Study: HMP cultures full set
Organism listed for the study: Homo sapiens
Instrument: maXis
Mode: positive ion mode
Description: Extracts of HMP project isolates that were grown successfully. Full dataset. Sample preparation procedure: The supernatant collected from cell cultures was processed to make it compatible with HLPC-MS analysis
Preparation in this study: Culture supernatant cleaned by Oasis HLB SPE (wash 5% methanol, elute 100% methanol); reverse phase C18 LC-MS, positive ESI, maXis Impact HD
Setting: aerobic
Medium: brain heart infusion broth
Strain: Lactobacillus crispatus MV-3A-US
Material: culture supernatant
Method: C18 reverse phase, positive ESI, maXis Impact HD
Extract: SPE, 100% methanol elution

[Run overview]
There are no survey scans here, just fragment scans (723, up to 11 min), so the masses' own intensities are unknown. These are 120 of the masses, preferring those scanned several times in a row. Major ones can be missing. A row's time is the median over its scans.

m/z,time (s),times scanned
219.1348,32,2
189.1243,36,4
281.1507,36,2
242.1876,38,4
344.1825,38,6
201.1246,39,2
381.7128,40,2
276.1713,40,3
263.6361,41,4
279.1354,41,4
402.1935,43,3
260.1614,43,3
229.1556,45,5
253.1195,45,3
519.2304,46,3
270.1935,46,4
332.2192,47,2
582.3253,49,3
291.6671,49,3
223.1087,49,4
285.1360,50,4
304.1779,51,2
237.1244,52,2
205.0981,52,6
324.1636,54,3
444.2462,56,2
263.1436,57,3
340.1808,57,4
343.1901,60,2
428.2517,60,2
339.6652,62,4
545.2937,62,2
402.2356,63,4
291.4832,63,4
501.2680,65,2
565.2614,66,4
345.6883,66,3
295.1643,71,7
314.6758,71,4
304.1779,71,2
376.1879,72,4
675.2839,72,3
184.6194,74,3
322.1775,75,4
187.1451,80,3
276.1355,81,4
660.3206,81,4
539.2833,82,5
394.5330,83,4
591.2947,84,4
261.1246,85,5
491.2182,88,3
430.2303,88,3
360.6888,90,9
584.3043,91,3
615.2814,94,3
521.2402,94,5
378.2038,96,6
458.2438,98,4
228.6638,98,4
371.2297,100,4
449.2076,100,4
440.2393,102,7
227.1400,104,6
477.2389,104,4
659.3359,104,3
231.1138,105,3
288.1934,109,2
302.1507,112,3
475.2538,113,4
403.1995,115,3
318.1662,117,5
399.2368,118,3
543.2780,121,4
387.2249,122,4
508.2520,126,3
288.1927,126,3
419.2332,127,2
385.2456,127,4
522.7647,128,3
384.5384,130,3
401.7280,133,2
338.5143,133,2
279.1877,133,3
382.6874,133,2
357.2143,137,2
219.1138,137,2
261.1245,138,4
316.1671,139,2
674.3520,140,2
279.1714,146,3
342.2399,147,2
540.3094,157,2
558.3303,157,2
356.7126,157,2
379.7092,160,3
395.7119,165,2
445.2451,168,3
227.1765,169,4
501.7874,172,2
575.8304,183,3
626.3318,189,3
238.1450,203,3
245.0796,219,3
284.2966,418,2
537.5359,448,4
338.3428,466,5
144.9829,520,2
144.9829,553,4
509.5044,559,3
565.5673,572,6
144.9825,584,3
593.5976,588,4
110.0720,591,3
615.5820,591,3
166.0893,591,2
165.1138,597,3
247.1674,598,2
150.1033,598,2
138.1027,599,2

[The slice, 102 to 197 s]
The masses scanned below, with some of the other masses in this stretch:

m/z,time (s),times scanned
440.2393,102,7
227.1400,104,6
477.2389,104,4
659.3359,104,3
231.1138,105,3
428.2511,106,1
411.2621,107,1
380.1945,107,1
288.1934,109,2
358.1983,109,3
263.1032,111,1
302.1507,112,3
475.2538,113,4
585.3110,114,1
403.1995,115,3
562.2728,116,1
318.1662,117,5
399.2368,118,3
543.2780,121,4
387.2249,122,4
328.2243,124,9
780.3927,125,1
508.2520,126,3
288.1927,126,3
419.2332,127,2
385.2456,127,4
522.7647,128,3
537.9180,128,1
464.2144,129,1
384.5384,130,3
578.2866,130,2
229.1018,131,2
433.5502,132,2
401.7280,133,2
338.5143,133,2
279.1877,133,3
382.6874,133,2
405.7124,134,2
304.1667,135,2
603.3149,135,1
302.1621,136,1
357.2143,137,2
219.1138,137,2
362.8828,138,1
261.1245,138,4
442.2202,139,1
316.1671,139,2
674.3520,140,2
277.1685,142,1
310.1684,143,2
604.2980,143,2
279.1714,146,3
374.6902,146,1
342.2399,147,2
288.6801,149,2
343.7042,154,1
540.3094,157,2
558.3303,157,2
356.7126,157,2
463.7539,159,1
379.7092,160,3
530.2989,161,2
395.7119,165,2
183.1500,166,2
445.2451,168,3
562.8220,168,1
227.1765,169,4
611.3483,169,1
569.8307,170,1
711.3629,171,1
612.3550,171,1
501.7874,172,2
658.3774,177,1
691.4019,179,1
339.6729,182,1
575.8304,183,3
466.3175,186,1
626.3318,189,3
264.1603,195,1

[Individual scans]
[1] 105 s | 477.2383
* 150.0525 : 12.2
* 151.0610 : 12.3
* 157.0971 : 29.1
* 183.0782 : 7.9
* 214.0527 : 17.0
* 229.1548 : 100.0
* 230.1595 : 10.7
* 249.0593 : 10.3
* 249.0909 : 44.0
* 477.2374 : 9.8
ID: C20H37N4O7S+; most likely C20H36N4O7S as [M+H]+. No structure assigned. Class: Polypeptides.
Peak assignments: m/z 157.0971 C7H13N2O2+; m/z 183.0782 C8H11N2O3+; m/z 214.0527 C9H12NO3S+; m/z 229.1548 C11H21N2O3+; m/z 249.0593 C13H13O3S+; m/z 477.2374 C20H37N4O7S+ precursor
Candidates for C20H36N4O7S [M+H]+, with the chance of each: CCC(C)C(NC(=O)C1CCCN1C(=O)C(CCS(C)=O)NC(=O)C(N)C(C)O)C(=O)O (in silico) 8%; CC(C)CC(NC(=O)C1CCCN1C(=O)C(CCS(C)=O)NC(=O)C(N)C(C)O)C(=O)O (in silico) 3%; other 89%

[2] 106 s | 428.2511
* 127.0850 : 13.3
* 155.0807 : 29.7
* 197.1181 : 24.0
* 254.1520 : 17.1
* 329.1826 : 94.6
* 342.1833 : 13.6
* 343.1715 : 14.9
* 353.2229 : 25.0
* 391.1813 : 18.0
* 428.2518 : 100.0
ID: Likely CC(C)C(N)C(=O)N1CCCC1C(=O)NCC(=O)NC(C(=O)NCC(=O)O)C(C)C or a close isomer (C19H33N5O6, [M+H]+).
Peak assignments: m/z 197.1181 C11H17O3+; m/z 329.1826 C14H25N4O5+; m/z 428.2518 C19H34N5O6+ precursor

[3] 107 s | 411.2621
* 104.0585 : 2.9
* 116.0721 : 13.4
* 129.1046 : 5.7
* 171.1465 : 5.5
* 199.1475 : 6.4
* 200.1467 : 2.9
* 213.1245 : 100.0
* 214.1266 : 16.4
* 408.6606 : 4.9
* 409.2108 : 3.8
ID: Likely CC(C)C(N)C(=O)NC(C(=O)N1CCCC1C(=O)N1CCCC1C(=O)O)C(C)C or a close isomer (C20H34N4O5, [M+H]+). Class: Polypeptides.
Peak assignments: m/z 116.0721 C5H10NO2+; m/z 199.1475 C15H19+; m/z 213.1245 C10H17N2O3+

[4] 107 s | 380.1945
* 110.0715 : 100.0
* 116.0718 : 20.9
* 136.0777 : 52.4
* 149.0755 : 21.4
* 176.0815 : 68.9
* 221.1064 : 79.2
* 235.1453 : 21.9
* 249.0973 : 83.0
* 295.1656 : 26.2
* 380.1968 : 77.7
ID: C17H26N5O5+; most likely C17H25N5O5 as [M+H]+. No structure assigned. A better scan would help confirm this.
Peak assignments: m/z 110.0715 C5H8N3+; m/z 116.0718 C5H10NO2+; m/z 176.0815 C9H10N3O+; m/z 221.1064 C15H13N2+; m/z 235.1453 C13H19N2O2+; m/z 249.0973 C11H13N4O3+; m/z 295.1656 C15H23N2O4+; m/z 380.1968 C17H26N5O5+ precursor
Candidates, with the chance of each: CCC(C)C(NC(=O)C(Cc1cnc[nH]1)NC(=O)C(N)CCC(=O)O)C(=O)O as [M+H-H2O]+ 4%; CC(C)CC(NC(=O)C(Cc1cnc[nH]1)NC(=O)C1CCC(=O)N1)C(=O)O as [M+H]+ (in silico) 4%; CCC(C)C(NC(=O)C(Cc1cnc[nH]1)NC(=O)C1CCC(=O)N1)C(=O)O as [M+H]+ (in silico) 4%; CC(C)CC(NC(=O)C(Cc1cnc[nH]1)NC(=O)C(N)CCC(=O)O)C(=O)O as [M+H-H2O]+ 3%; other 85%

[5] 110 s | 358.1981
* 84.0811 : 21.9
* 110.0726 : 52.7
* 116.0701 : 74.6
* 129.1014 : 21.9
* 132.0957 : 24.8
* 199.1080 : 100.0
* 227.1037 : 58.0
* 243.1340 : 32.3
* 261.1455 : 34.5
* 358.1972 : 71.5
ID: Tentative composition C16H28N3O6+.
Peak assignments: m/z 84.0811 C5H10N+; m/z 116.0701 C5H10NO2+; m/z 129.1014 C6H13N2O+; m/z 199.1080 C9H15N2O3+; m/z 227.1037 C10H15N2O4+; m/z 243.1340 C11H19N2O4+; m/z 261.1455 C11H21N2O5+; m/z 358.1972 C16H28N3O6+ precursor

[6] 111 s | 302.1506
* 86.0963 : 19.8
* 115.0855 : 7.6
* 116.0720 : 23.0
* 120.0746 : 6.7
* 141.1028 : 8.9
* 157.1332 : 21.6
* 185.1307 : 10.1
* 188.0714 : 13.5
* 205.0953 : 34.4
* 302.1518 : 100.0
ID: C16H20N3O3+; most likely C16H19N3O3 as [M+H]+. No structure assigned.
Peak assignments: m/z 86.0963 C5H12N+; m/z 116.0720 C5H10NO2+; m/z 141.1028 C7H13N2O+; m/z 188.0714 C11H10NO2+; m/z 302.1518 C16H20N3O3+ precursor
Candidates for C16H19N3O3 [M+H]+, with the chance of each: prolyltryptophan, O=C(O)C(Cc1c[nH]c2ccccc12)NC(=O)C1CCCN1 21%; other 79%

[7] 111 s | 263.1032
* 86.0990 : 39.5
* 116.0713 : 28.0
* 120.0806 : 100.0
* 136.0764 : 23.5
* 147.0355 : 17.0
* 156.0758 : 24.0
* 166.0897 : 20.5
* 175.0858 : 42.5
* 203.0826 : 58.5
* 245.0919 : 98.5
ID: C13H15N2O4+; most likely C13H14N2O4 as [M+H]+. No structure assigned.
Peak assignments: m/z 116.0713 C5H10NO2+; m/z 136.0764 C8H10NO+; m/z 175.0858 C10H11N2O+; m/z 203.0826 C11H11N2O2+; m/z 245.0919 C13H13N2O3+
Candidates for C13H14N2O4 [M+H]+, with the chance of each: O=C(O)CC1NC(=O)C(Cc2ccccc2)NC1=O 20%; other 80%

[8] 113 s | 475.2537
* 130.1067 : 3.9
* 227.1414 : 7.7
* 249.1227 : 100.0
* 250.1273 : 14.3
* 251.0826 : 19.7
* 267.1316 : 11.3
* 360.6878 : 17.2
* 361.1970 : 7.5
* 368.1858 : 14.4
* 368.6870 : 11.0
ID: Composition C22H36N4NaO6+; not identified further. A better scan would help confirm this.
Peak assignments: m/z 227.1414 C14H20NaO+; m/z 361.1970 C19H30NaO5+; m/z 368.1858 C20H27NNaO4+

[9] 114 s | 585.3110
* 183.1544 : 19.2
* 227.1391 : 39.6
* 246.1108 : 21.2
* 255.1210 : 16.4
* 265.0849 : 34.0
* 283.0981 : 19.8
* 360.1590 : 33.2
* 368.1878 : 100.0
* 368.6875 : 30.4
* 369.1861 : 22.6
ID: No confident match or formula.

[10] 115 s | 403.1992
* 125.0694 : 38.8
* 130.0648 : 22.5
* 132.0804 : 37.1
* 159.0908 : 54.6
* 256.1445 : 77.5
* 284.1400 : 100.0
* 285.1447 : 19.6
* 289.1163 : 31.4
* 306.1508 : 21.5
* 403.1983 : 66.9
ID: [M+H]+ of C20H26N4O5; a weak lead is CC(O)C(NC(=O)C(Cc1c[nH]c2ccccc12)NC(=O)C1CCCN1)C(=O)O or something close to it.
Peak assignments: m/z 130.0648 C9H8N+; m/z 132.0804 C9H10N+; m/z 256.1445 C15H18N3O+; m/z 284.1400 C16H18N3O2+; m/z 403.1983 C20H27N4O5+ precursor

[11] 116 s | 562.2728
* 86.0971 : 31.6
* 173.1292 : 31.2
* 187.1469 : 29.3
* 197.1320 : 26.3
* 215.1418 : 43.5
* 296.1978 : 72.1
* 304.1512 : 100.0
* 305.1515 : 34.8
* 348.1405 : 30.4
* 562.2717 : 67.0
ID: C23H40N5O11+; most likely C23H39N5O11 as [M+H]+. No structure assigned. Class: Carboxylic acids and derivatives.
Peak assignments: m/z 86.0971 C5H12N+; m/z 173.1292 C8H17N2O2+; m/z 197.1320 C15H17+; m/z 215.1418 C13H17N3+•; m/z 296.1978 C15H26N3O3+; m/z 304.1512 C12H22N3O6+; m/z 305.1515 C16H21N2O4+; m/z 348.1405 C13H22N3O8+; m/z 562.2717 C23H40N5O11+ precursor

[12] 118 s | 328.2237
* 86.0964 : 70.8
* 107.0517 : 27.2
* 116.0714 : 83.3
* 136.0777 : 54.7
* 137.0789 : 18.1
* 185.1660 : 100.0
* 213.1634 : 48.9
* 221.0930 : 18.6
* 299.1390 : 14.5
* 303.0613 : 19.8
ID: C16H30N3O4+; most likely C16H29N3O4 as [M+H]+. No structure assigned. A better scan would help confirm this.
Peak assignments: m/z 86.0964 C5H12N+; m/z 116.0714 C5H10NO2+; m/z 185.1660 C10H21N2O+
Candidates for C16H29N3O4 [M+H]+, with the chance of each: Val-Leu-Pro, CC(C)CC(NC(=O)C(N)C(C)C)C(=O)N1CCCC1C(=O)O 13%; Ile-Val-Pro, CCC(C)C(N)C(=O)NC(C(=O)N1CCCC1C(=O)O)C(C)C 12%; Leu-Val-Pro, CC(C)CC(N)C(=O)NC(C(=O)N1CCCC1C(=O)O)C(C)C 11%; Val-Ile-Pro, CCC(C)C(NC(=O)C(N)C(C)C)C(=O)N1CCCC1C(=O)O 9%; other 55%

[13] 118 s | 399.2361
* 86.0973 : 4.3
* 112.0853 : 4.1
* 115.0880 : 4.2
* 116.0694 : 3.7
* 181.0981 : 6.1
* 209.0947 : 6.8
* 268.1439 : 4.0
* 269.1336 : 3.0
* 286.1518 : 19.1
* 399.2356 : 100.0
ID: C17H31N6O5+; most likely C17H30N6O5 as [M+H]+. No structure assigned. A better scan would help confirm this.
Peak assignments: m/z 86.0973 C5H12N+; m/z 115.0880 C5H11N2O+; m/z 181.0981 C9H13N2O2+; m/z 209.0947 C13H11N3+•; m/z 286.1518 C11H20N5O4+; m/z 399.2356 C17H31N6O5+ precursor

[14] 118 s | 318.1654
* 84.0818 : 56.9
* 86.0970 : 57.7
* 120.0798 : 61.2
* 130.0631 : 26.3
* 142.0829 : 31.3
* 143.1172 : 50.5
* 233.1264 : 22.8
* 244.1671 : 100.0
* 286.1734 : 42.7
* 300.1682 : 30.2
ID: Tentative composition C13H24N3O6+. Possibly formed in the source.

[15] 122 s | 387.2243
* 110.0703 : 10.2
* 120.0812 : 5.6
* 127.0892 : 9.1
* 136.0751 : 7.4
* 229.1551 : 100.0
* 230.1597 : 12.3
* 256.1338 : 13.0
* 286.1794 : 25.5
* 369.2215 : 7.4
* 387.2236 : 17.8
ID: Tentative composition C17H31N4O6+.
Peak assignments: m/z 136.0751 C8H10NO+; m/z 229.1551 C11H21N2O3+; m/z 256.1338 C16H18NO2+; m/z 387.2236 C17H31N4O6+ precursor

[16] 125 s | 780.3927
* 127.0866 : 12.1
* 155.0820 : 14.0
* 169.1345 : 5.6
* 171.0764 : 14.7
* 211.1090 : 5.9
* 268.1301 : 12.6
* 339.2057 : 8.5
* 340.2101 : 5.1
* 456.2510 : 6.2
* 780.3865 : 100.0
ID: C34H54N9O12+; most likely C34H53N9O12 as [M+H]+. No structure assigned. A better scan would help confirm this.
Peak assignments: m/z 127.0866 C6H11N2O+; m/z 155.0820 C7H11N2O2+; m/z 169.1345 C9H17N2O+; m/z 171.0764 C7H11N2O3+; m/z 211.1090 C10H15N2O3+; m/z 780.3865 C34H54N9O12+ precursor

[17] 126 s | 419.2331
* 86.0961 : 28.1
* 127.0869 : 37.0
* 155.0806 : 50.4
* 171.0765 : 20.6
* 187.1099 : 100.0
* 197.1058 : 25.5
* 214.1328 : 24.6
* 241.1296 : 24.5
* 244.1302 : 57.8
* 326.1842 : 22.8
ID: By mass alone: 86.0961 C5H12N+. Commonly read as 86.0961 (leucine or isoleucine immonium), though other structures fit.

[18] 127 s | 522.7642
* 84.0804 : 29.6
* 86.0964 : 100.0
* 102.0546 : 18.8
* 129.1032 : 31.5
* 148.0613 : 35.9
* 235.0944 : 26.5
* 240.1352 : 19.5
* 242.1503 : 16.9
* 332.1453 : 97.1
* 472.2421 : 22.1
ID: By mass alone: 129.1032 C6H13N2O+, 102.0546 C4H8NO2+, 86.0964 C5H12N+, 84.0804 C5H10N+. Commonly read as 86.0964 (leucine or isoleucine immonium), 84.0804 (lysine or pipecolate immonium), though other structures fit.

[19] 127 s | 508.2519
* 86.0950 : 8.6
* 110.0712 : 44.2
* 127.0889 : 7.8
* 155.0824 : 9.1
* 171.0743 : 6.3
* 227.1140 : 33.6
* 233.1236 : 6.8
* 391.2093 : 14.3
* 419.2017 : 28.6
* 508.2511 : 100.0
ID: Tentative composition C22H34N7O7+.
Peak assignments: m/z 110.0712 C5H8N3+; m/z 155.0824 C7H11N2O2+; m/z 171.0743 C5H9N5O2+•; m/z 391.2093 C18H27N6O4+; m/z 419.2017 C19H27N6O5+; m/z 508.2511 C22H34N7O7+ precursor

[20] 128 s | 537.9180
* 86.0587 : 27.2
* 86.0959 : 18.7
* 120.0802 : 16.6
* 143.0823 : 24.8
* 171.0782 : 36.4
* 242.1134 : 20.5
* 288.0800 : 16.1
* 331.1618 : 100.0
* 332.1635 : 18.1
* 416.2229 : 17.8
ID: By mass alone: 86.0959 C5H12N+. Commonly read as 86.0959 (leucine or isoleucine immonium), though other structures fit.

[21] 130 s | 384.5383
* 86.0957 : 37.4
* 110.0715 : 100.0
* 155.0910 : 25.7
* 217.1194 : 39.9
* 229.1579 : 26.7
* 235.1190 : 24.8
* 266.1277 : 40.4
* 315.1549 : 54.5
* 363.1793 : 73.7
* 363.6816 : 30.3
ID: By mass alone: 86.0957 C5H12N+. Commonly read as 86.0957 (leucine or isoleucine immonium), though other structures fit.

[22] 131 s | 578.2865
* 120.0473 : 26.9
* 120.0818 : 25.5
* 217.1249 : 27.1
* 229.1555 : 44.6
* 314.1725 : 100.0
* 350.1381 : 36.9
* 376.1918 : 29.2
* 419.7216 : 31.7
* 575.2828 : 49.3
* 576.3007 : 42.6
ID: C24H44N5O9S+; most likely C24H43N5O9S as [M+H]+. No structure assigned.
Peak assignments: m/z 120.0473 C4H10NOS+; m/z 229.1555 C11H21N2O3+; m/z 314.1725 C14H24N3O5+; m/z 350.1381 C13H24N3O6S+; m/z 376.1918 C16H30N3O5S+
Candidates for C24H43N5O9S [M+H]+, with the chance of each: CC(C)CC(NC(=O)C1CCCN1C(=O)C(CCS(C)=O)NC(=O)C(NC(=O)C(N)C(C)O)C(C)O)C(=O)O (in silico) 7%; CCC(C)C(NC(=O)C1CCCN1C(=O)C(CCS(C)=O)NC(=O)C(NC(=O)C(N)C(C)O)C(C)O)C(=O)O (in silico) 3%; other 90%

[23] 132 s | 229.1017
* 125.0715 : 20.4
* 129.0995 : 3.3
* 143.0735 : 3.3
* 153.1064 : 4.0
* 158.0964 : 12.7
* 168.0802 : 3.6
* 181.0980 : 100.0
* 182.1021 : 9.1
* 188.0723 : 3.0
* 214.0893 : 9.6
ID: [M+H]+ of C10H16N2O2S; a weak lead is cyclo(methionylpropyl), CSCCC1NC(=O)C2CCCN2C1=O or something close to it.
Peak assignments: m/z 125.0715 C6H9N2O+; m/z 181.0980 C9H13N2O2+

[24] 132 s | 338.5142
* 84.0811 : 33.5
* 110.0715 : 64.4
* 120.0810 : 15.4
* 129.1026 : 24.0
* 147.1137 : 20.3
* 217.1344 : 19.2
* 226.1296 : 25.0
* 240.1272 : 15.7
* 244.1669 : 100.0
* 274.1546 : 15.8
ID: By mass alone: 84.0811 C5H10N+. Commonly read as 84.0811 (lysine or pipecolate immonium), though other structures fit.

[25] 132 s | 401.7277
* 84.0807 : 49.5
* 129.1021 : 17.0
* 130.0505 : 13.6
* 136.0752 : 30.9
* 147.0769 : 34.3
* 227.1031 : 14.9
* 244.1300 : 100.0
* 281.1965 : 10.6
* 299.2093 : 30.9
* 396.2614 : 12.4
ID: By mass alone: 130.0505 C5H8NO3+, 84.0807 C5H10N+. Commonly read as 84.0807 (lysine or pipecolate immonium), though other structures fit.

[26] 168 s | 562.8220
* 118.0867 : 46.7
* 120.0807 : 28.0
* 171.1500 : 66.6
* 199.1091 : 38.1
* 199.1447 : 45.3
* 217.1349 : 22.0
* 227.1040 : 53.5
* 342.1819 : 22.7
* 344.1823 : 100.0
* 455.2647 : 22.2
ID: By mass alone: 118.0867 C5H12NO2+.

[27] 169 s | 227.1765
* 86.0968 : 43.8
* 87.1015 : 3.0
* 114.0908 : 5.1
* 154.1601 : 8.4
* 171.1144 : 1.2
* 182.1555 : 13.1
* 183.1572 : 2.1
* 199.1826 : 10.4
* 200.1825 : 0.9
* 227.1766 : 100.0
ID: [M+H]+ of C12H22N2O2; a weak lead is Cyclo(L-leucyl-leucyl), CC(C)CC1NC(=O)C(CC(C)C)NC1=O or something close to it. Class: Carboxylic acids and derivatives.
Peak assignments: m/z 86.0968 C5H12N+; m/z 114.0908 C6H12NO+; m/z 154.1601 C10H20N+; m/z 182.1555 C11H20NO+; m/z 227.1766 C12H23N2O2+ precursor

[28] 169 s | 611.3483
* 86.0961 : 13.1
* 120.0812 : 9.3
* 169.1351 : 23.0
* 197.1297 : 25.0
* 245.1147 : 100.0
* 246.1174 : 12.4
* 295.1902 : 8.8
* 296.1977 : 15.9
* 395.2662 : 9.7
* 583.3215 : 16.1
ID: Precursor loses C2H4 to 583.3215. By mass alone: 169.1351 C9H17N2O+, 86.0961 C5H12N+.

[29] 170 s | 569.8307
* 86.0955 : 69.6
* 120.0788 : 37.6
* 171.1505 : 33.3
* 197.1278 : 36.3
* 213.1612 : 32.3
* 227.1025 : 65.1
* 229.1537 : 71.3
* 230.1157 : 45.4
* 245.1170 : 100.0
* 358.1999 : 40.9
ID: By mass alone: 171.1505 C9H19N2O+, 86.0955 C5H12N+. Commonly read as 86.0955 (leucine or isoleucine immonium), though other structures fit.

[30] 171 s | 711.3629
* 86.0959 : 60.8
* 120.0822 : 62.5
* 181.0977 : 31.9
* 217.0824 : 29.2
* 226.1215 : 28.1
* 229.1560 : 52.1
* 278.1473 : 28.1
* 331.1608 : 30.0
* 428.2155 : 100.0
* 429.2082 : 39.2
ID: By mass alone: 86.0959 C5H12N+. Commonly read as 86.0959 (leucine or isoleucine immonium), though other structures fit.

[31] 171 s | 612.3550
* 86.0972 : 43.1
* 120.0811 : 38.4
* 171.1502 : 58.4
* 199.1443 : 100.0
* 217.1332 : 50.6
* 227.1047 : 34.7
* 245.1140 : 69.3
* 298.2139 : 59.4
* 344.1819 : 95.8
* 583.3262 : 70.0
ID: By mass alone: 86.0972 C5H12N+. Commonly read as 86.0972 (leucine or isoleucine immonium), though other structures fit.

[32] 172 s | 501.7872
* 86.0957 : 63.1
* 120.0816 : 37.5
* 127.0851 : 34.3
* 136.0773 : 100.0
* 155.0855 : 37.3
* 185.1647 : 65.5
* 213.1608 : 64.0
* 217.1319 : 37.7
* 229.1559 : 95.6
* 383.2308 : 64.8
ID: By mass alone: 155.0855 C12H11+, 136.0773 C8H10NO+, 86.0957 C5H12N+. Commonly read as 136.0773 (tyrosine immonium), 86.0957 (leucine or isoleucine immonium), though other structures fit.

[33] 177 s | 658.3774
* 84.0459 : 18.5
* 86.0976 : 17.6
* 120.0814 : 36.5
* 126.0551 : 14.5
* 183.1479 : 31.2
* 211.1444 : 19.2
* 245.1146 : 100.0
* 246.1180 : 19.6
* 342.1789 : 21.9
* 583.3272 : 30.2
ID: By mass alone: 86.0976 C5H12N+. Commonly read as 86.0976 (leucine or isoleucine immonium), though other structures fit.

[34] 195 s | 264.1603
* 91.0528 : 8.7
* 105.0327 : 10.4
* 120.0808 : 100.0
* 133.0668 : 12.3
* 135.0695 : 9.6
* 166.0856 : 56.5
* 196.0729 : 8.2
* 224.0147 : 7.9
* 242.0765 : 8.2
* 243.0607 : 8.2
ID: C15H22NO3+; most likely C15H21NO3 as [M+H]+. No structure assigned. Class: Carboxylic acids and derivatives.
Peak assignments: m/z 105.0327 C7H5O+; m/z 166.0856 C9H12NO2+
Candidates for C15H21NO3 [M+H]+, with the chance of each: Phe-C6:0, CCCCCC(=O)NC(Cc1ccccc1)C(=O)O 13%; 2-(4-methylpentanoylamino)-3-phenylpropanoic acid, CC(C)CCC(=O)NC(Cc1ccccc1)C(=O)O 12%; other 75%

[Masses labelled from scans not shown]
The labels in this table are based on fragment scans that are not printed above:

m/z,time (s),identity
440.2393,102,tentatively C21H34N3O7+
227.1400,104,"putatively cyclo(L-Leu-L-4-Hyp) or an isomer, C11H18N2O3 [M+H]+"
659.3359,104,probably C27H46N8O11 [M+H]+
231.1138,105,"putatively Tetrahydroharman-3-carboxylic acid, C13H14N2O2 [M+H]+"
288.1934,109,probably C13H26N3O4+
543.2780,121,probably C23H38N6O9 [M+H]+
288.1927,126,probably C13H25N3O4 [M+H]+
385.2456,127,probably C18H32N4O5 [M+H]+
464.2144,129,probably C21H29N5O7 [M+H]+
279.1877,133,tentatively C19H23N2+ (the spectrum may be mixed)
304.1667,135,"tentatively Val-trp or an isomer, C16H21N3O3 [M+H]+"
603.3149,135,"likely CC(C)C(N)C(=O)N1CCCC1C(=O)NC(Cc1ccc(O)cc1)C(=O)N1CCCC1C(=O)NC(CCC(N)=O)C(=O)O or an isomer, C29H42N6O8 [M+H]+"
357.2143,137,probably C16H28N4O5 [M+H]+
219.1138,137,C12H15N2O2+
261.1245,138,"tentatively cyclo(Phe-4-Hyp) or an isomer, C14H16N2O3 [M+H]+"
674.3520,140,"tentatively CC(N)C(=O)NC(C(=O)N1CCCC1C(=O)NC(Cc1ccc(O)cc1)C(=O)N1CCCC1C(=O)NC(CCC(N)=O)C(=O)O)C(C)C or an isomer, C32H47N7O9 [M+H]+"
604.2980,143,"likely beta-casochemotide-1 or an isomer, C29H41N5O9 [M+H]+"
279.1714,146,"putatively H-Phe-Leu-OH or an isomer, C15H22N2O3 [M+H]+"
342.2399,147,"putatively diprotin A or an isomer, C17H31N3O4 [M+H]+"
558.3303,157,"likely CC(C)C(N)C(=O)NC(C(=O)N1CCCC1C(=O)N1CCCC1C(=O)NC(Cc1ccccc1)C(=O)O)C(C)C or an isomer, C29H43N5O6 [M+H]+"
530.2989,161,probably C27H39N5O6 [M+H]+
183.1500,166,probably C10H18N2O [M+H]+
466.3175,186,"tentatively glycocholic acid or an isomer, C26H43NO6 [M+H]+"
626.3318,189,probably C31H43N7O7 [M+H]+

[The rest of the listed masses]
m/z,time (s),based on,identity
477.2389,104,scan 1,probably C20H36N4O7S [M+H]+
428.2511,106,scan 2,"likely CC(C)C(N)C(=O)N1CCCC1C(=O)NCC(=O)NC(C(=O)NCC(=O)O)C(C)C or an isomer, C19H33N5O6 [M+H]+"
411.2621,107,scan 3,"likely CC(C)C(N)C(=O)NC(C(=O)N1CCCC1C(=O)N1CCCC1C(=O)O)C(C)C or an isomer, C20H34N4O5 [M+H]+"
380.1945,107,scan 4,probably C17H25N5O5 [M+H]+
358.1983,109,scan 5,tentatively C16H28N3O6+
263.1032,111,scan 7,probably C13H14N2O4 [M+H]+
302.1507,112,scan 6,probably C16H19N3O3 [M+H]+
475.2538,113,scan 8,probably C22H36N4NaO6+
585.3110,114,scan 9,unknown
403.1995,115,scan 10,"tentatively CC(O)C(NC(=O)C(Cc1c[nH]c2ccccc12)NC(=O)C1CCCN1)C(=O)O or an isomer, C20H26N4O5 [M+H]+"
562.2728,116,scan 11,probably C23H39N5O11 [M+H]+
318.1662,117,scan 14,tentatively C13H24N3O6+
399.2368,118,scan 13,probably C17H30N6O5 [M+H]+
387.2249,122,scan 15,tentatively C17H31N4O6+
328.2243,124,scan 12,probably C16H29N3O4 [M+H]+
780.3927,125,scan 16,probably C34H53N9O12 [M+H]+
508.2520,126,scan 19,tentatively C22H34N7O7+
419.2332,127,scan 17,unknown
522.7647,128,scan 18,unknown
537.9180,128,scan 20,unknown
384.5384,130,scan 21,unknown
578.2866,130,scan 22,probably C24H43N5O9S [M+H]+
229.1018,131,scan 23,"tentatively cyclo(methionylpropyl) or an isomer, C10H16N2O2S [M+H]+"
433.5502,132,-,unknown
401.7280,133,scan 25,unknown
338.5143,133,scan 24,unknown
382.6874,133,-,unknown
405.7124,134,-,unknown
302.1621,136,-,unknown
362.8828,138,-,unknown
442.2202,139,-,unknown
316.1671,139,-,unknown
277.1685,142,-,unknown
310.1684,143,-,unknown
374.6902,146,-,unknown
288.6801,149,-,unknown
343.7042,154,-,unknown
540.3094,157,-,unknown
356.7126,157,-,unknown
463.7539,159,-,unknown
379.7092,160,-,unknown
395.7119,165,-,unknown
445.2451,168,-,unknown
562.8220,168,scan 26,unknown
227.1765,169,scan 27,"tentatively Cyclo(L-leucyl-leucyl) or an isomer, C12H22N2O2 [M+H]+"
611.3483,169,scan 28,unknown
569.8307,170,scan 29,unknown
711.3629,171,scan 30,unknown
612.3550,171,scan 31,unknown
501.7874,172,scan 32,unknown
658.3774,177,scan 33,unknown
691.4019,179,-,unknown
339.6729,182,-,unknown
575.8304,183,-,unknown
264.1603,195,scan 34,probably C15H21NO3 [M+H]+